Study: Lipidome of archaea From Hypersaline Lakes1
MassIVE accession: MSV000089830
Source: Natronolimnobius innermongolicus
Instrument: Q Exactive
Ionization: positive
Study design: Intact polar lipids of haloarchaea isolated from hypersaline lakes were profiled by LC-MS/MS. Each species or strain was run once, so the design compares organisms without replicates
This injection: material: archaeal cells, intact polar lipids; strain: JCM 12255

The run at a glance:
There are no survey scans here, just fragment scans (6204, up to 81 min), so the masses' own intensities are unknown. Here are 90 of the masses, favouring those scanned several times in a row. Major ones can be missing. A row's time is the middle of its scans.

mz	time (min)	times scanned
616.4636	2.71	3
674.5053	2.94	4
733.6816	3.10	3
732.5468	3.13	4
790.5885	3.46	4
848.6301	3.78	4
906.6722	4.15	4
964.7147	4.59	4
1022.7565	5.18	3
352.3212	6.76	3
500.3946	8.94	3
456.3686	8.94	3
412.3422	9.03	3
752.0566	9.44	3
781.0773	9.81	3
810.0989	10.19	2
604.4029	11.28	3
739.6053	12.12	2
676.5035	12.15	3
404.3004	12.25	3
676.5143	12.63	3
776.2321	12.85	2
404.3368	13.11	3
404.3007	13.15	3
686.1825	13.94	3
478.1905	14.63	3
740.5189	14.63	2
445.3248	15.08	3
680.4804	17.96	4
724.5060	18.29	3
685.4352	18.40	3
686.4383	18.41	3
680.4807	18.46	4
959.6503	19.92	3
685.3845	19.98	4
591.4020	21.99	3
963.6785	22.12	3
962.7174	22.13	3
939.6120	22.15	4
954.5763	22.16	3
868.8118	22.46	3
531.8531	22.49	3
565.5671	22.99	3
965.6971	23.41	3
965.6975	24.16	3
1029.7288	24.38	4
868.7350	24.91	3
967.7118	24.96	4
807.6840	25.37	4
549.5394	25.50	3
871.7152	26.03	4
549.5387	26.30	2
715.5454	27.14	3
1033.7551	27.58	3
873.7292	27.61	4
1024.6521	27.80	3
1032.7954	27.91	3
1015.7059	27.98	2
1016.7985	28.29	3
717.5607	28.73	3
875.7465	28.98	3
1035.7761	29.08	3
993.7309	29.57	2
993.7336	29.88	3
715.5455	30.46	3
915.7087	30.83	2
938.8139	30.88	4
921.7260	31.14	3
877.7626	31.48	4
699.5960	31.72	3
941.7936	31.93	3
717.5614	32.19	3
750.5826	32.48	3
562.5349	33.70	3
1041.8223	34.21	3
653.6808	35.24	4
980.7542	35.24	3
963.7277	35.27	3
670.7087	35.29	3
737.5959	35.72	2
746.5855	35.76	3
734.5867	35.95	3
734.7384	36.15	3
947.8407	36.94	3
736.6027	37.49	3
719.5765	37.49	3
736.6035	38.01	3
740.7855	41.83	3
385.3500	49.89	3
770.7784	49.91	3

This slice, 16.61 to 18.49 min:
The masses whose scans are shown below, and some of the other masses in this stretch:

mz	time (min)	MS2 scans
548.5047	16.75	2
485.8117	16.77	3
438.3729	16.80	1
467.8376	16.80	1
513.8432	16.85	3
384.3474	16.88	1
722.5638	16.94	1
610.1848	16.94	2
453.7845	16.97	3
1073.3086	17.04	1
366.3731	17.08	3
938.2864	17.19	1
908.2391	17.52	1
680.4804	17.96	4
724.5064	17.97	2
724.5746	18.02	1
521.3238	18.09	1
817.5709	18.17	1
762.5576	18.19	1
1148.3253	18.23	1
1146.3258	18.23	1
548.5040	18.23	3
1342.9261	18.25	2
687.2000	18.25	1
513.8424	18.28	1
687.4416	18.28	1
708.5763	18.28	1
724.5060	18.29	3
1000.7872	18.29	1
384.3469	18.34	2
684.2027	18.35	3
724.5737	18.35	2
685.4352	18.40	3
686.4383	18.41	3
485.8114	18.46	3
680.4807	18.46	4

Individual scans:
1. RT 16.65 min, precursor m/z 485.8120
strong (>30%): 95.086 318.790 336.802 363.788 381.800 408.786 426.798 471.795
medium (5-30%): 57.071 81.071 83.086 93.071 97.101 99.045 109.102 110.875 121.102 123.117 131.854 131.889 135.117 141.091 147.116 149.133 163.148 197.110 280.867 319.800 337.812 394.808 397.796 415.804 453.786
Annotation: Reads as inorganic or metal-containing ion. Estimated probability 0.80.

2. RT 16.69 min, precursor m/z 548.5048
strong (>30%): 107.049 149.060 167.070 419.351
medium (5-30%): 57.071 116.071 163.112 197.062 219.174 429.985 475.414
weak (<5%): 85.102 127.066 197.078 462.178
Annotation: Likely Irganox 1076, CCCCCCCCCCCCCCCCCCOC(=O)CCc1cc(C(C)(C)C)c(O)c(C(C)(C)C)c1 or a close isomer (C35H62O3, [M+NH4]+). Estimated probability 0.73. Likely class: Fatty Acyls.
Peak formulas, by exact mass:
m/z 57.071 C4H9+
m/z 85.102 C6H13+
m/z 107.049 C7H7O+
m/z 149.060 C9H9O2+
m/z 163.112 C11H15O+
m/z 167.070 C9H11O3+

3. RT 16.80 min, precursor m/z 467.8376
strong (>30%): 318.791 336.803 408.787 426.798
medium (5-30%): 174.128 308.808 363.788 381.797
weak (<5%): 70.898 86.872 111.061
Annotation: Reads as inorganic or metal-containing ion. Estimated probability 0.80.

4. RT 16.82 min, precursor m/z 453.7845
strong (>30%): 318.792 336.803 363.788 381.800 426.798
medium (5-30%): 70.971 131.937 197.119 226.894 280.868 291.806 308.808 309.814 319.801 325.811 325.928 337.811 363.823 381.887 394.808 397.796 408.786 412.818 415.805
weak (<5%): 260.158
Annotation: Reads as inorganic or metal-containing ion. Estimated probability 0.80.

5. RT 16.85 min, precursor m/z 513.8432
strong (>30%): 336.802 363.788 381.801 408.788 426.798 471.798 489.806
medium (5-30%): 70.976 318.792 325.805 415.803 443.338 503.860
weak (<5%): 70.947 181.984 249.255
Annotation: Reads as inorganic or metal-containing ion. Estimated probability 0.80.

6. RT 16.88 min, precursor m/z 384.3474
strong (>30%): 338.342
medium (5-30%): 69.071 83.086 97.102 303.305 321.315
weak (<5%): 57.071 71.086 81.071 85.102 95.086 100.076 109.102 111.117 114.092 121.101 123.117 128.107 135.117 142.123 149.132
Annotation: Ion formula C23H46NO3+; adduct and structure open.

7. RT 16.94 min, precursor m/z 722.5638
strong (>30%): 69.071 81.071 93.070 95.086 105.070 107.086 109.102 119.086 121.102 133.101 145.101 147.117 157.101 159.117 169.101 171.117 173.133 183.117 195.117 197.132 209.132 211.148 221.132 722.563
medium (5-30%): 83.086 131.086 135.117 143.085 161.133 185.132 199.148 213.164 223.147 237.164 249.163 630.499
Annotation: Fragments with one fitting formula: 131.086 C10H11+, 121.102 C9H13+, 119.086 C9H11+, 109.102 C8H13+, 107.086 C8H11+, 105.070 C8H9+, 95.086 C7H11+, 93.070 C7H9+, 83.086 C6H11+, 81.071 C6H9+, 69.071 C5H9+.

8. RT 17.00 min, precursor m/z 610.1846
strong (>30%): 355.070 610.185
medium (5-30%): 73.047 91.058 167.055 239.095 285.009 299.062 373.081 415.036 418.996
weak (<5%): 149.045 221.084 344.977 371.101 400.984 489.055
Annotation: Reads as siloxane background ion. Estimated probability 0.95.

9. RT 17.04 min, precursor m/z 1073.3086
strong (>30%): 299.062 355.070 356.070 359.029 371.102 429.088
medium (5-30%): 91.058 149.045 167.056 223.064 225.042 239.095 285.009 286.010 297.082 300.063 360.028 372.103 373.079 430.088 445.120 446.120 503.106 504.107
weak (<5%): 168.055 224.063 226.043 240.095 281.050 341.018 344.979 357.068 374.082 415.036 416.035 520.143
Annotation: Reads as siloxane background ion. Estimated probability 0.95.

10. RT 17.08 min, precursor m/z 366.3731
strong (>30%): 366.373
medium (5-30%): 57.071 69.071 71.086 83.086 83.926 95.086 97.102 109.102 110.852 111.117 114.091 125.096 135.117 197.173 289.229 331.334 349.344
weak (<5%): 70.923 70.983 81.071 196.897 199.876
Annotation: Ion formula C24H48NO+; adduct and structure open. Estimated probability 1.00.
Peak formulas, by exact mass:
m/z 57.071 C4H9+
m/z 69.071 C5H9+
m/z 71.086 C5H11+
m/z 81.071 C6H9+
m/z 83.086 C6H11+
m/z 95.086 C7H11+
m/z 97.102 C7H13+
m/z 109.102 C8H13+
m/z 111.117 C8H15+
m/z 114.091 C6H12NO+
m/z 125.096 C8H13O+
m/z 135.117 C10H15+
m/z 366.373 C24H48NO+ precursor

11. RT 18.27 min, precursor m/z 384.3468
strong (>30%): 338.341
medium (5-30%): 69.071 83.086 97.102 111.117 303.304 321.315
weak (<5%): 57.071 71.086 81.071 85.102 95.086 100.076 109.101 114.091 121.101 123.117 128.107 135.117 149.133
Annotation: Ion formula C23H46NO3+; adduct and structure open.

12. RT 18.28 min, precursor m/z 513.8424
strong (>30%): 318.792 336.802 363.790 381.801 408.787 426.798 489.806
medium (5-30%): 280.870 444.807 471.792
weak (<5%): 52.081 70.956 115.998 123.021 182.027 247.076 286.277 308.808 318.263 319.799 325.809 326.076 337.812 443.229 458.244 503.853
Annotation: Reads as inorganic or metal-containing ion. Estimated probability 0.80.

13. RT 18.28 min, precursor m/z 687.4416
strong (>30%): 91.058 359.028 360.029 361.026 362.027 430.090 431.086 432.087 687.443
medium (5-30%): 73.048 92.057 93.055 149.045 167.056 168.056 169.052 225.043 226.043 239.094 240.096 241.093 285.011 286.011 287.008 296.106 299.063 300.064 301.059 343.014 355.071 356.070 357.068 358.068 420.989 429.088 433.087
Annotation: Fragments with one fitting formula: 169.052 C9H5N4+, 93.055 C3H9O3+.

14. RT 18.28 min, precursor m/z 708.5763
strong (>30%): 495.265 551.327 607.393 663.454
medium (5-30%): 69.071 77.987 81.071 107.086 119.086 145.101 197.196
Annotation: Fragments with one fitting formula: 119.086 C9H11+, 107.086 C8H11+, 81.071 C6H9+, 69.071 C5H9+.

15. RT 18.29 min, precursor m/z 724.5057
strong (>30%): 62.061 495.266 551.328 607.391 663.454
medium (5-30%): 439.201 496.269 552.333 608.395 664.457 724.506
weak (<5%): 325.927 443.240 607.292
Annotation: Fragments with one fitting formula: 62.061 C2H8NO+. Formula candidates: C46H66N3O4+ 0.17.

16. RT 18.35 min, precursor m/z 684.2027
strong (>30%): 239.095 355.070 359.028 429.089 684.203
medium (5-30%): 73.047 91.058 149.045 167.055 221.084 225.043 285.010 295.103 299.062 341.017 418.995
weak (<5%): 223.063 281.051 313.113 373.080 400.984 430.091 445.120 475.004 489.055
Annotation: Reads as siloxane background ion. Estimated probability 0.95.

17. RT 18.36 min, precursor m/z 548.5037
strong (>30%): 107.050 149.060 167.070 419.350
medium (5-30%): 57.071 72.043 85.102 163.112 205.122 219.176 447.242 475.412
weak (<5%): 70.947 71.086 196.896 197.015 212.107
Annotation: Tentative composition C35H66NO3+. The call may need more than this one scan. Estimated probability 0.68.
Structure candidates for C35H62O3 [M+NH4]+, most likely first:
Irganox 1076, CCCCCCCCCCCCCCCCCCOC(=O)CCc1cc(C(C)(C)C)c(O)c(C(C)(C)C)c1 30%
something else 70%
Peak formulas, by exact mass:
m/z 57.071 C4H9+
m/z 85.102 C6H13+
m/z 107.050 C7H7O+
m/z 149.060 C9H9O2+
m/z 163.112 C11H15O+
m/z 167.070 C9H11O3+
m/z 219.176 C15H23O+

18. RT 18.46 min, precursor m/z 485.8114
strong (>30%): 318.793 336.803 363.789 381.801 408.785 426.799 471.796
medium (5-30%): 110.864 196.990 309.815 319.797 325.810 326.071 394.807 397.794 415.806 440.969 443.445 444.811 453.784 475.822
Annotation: Reads as inorganic or metal-containing ion. Estimated probability 0.80.

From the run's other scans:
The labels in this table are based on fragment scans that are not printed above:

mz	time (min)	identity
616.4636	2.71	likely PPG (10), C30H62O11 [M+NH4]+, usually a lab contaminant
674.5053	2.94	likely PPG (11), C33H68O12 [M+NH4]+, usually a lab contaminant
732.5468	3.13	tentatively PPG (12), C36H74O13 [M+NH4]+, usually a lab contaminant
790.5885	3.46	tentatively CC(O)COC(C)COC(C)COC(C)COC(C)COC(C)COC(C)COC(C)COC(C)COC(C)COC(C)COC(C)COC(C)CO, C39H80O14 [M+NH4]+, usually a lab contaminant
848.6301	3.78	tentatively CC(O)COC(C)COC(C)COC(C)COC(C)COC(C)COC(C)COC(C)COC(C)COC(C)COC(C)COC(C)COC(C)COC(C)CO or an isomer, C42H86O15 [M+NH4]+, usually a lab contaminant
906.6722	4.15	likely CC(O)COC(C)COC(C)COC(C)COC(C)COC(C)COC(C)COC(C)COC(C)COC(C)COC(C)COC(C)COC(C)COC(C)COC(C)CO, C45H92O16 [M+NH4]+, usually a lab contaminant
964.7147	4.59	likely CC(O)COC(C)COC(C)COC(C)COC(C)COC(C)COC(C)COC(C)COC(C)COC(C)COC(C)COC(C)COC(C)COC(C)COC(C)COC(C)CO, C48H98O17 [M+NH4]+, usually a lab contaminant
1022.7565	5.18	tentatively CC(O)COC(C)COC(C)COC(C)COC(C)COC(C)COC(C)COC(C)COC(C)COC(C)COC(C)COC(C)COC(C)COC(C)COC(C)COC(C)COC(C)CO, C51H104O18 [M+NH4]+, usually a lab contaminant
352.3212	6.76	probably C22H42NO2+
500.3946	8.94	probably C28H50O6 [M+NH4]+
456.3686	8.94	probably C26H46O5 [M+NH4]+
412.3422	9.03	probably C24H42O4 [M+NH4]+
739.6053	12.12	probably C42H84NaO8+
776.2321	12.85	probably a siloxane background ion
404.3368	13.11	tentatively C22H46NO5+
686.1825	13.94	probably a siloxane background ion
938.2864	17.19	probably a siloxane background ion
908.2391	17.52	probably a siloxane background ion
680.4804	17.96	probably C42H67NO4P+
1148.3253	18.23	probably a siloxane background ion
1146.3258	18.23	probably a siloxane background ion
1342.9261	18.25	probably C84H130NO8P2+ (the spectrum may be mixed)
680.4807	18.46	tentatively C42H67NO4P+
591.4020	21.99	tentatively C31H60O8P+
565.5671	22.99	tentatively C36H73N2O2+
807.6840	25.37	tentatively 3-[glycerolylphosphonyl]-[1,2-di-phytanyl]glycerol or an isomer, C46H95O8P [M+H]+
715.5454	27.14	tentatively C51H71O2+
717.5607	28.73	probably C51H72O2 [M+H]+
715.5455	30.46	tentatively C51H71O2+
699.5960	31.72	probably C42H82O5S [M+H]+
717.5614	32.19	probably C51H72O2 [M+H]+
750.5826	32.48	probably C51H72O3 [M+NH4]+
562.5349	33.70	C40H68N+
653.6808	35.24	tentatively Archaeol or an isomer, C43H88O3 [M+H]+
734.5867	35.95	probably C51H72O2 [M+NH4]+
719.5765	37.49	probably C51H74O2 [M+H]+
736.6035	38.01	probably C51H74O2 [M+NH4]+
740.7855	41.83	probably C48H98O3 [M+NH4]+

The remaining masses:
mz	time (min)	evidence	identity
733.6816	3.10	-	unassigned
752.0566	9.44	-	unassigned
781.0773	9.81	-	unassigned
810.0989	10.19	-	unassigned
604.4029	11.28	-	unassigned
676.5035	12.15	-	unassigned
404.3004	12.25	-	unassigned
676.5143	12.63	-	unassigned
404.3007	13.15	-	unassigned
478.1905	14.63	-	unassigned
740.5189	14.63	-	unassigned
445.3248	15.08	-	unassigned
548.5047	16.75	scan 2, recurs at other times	likely Irganox 1076 or an isomer, C35H62O3 [M+NH4]+, usually a lab contaminant (perhaps background, or a peak's tail)
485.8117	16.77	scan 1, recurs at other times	probably an inorganic or metal-containing ion (perhaps background, or a peak's tail)
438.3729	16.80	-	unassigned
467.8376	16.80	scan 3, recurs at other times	probably an inorganic or metal-containing ion (perhaps background, or a peak's tail)
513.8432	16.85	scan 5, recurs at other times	probably an inorganic or metal-containing ion (perhaps background, or a peak's tail)
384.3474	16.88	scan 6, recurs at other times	probably C23H46NO3+ (perhaps background, or a peak's tail)
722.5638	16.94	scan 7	unassigned
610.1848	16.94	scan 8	probably a siloxane background ion
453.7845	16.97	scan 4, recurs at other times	probably an inorganic or metal-containing ion (perhaps background, or a peak's tail)
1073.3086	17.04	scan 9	probably a siloxane background ion
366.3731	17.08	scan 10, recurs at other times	C24H48NO+ (perhaps background, or a peak's tail)
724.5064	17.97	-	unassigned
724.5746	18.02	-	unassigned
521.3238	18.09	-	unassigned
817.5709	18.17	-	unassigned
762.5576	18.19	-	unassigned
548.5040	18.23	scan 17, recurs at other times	tentatively C35H66NO3+ (perhaps background, or a peak's tail)
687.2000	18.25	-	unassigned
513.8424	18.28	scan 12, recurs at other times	probably an inorganic or metal-containing ion (perhaps background, or a peak's tail)
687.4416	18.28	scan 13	unassigned
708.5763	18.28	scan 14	unassigned
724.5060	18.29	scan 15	unassigned
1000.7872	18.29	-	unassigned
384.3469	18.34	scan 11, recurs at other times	probably C23H46NO3+ (perhaps background, or a peak's tail)
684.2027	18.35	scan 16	probably a siloxane background ion
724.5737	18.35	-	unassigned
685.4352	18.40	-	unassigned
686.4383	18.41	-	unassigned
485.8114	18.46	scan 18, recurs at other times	probably an inorganic or metal-containing ion (perhaps background, or a peak's tail)
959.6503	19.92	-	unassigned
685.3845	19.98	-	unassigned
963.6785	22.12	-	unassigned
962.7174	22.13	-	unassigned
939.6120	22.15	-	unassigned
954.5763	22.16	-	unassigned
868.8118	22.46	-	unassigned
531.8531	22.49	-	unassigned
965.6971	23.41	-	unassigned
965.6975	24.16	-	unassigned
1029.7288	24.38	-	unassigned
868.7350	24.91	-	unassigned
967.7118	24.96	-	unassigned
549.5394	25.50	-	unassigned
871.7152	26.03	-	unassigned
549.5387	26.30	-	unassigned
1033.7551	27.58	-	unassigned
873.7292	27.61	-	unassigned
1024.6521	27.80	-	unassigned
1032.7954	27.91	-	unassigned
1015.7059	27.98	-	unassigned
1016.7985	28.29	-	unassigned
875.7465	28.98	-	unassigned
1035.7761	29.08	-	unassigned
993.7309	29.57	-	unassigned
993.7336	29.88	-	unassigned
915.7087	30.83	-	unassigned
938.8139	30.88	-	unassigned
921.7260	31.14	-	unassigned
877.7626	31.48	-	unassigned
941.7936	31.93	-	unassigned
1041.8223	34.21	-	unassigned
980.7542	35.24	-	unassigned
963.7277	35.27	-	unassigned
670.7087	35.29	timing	probably [M+NH4]+ of the molecule that gives 653.6808 (tentatively Archaeol or an isomer)
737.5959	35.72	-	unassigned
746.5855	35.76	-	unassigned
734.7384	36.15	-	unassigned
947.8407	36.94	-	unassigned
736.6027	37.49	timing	probably [M+NH4]+ of the molecule that gives 719.5765 (C51H74O2)
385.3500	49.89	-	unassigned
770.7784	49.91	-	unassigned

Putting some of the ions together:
- At 35.24 min, 2 masses probably come from one molecule, tentatively Archaeol or an isomer (C43H88O3): 653.6808 [M+H]+ and 670.7087 [M+NH4]+.
- At 37.49 min, 2 masses probably come from one molecule, C51H74O2: 719.5765 [M+H]+ and 736.6027 [M+NH4]+.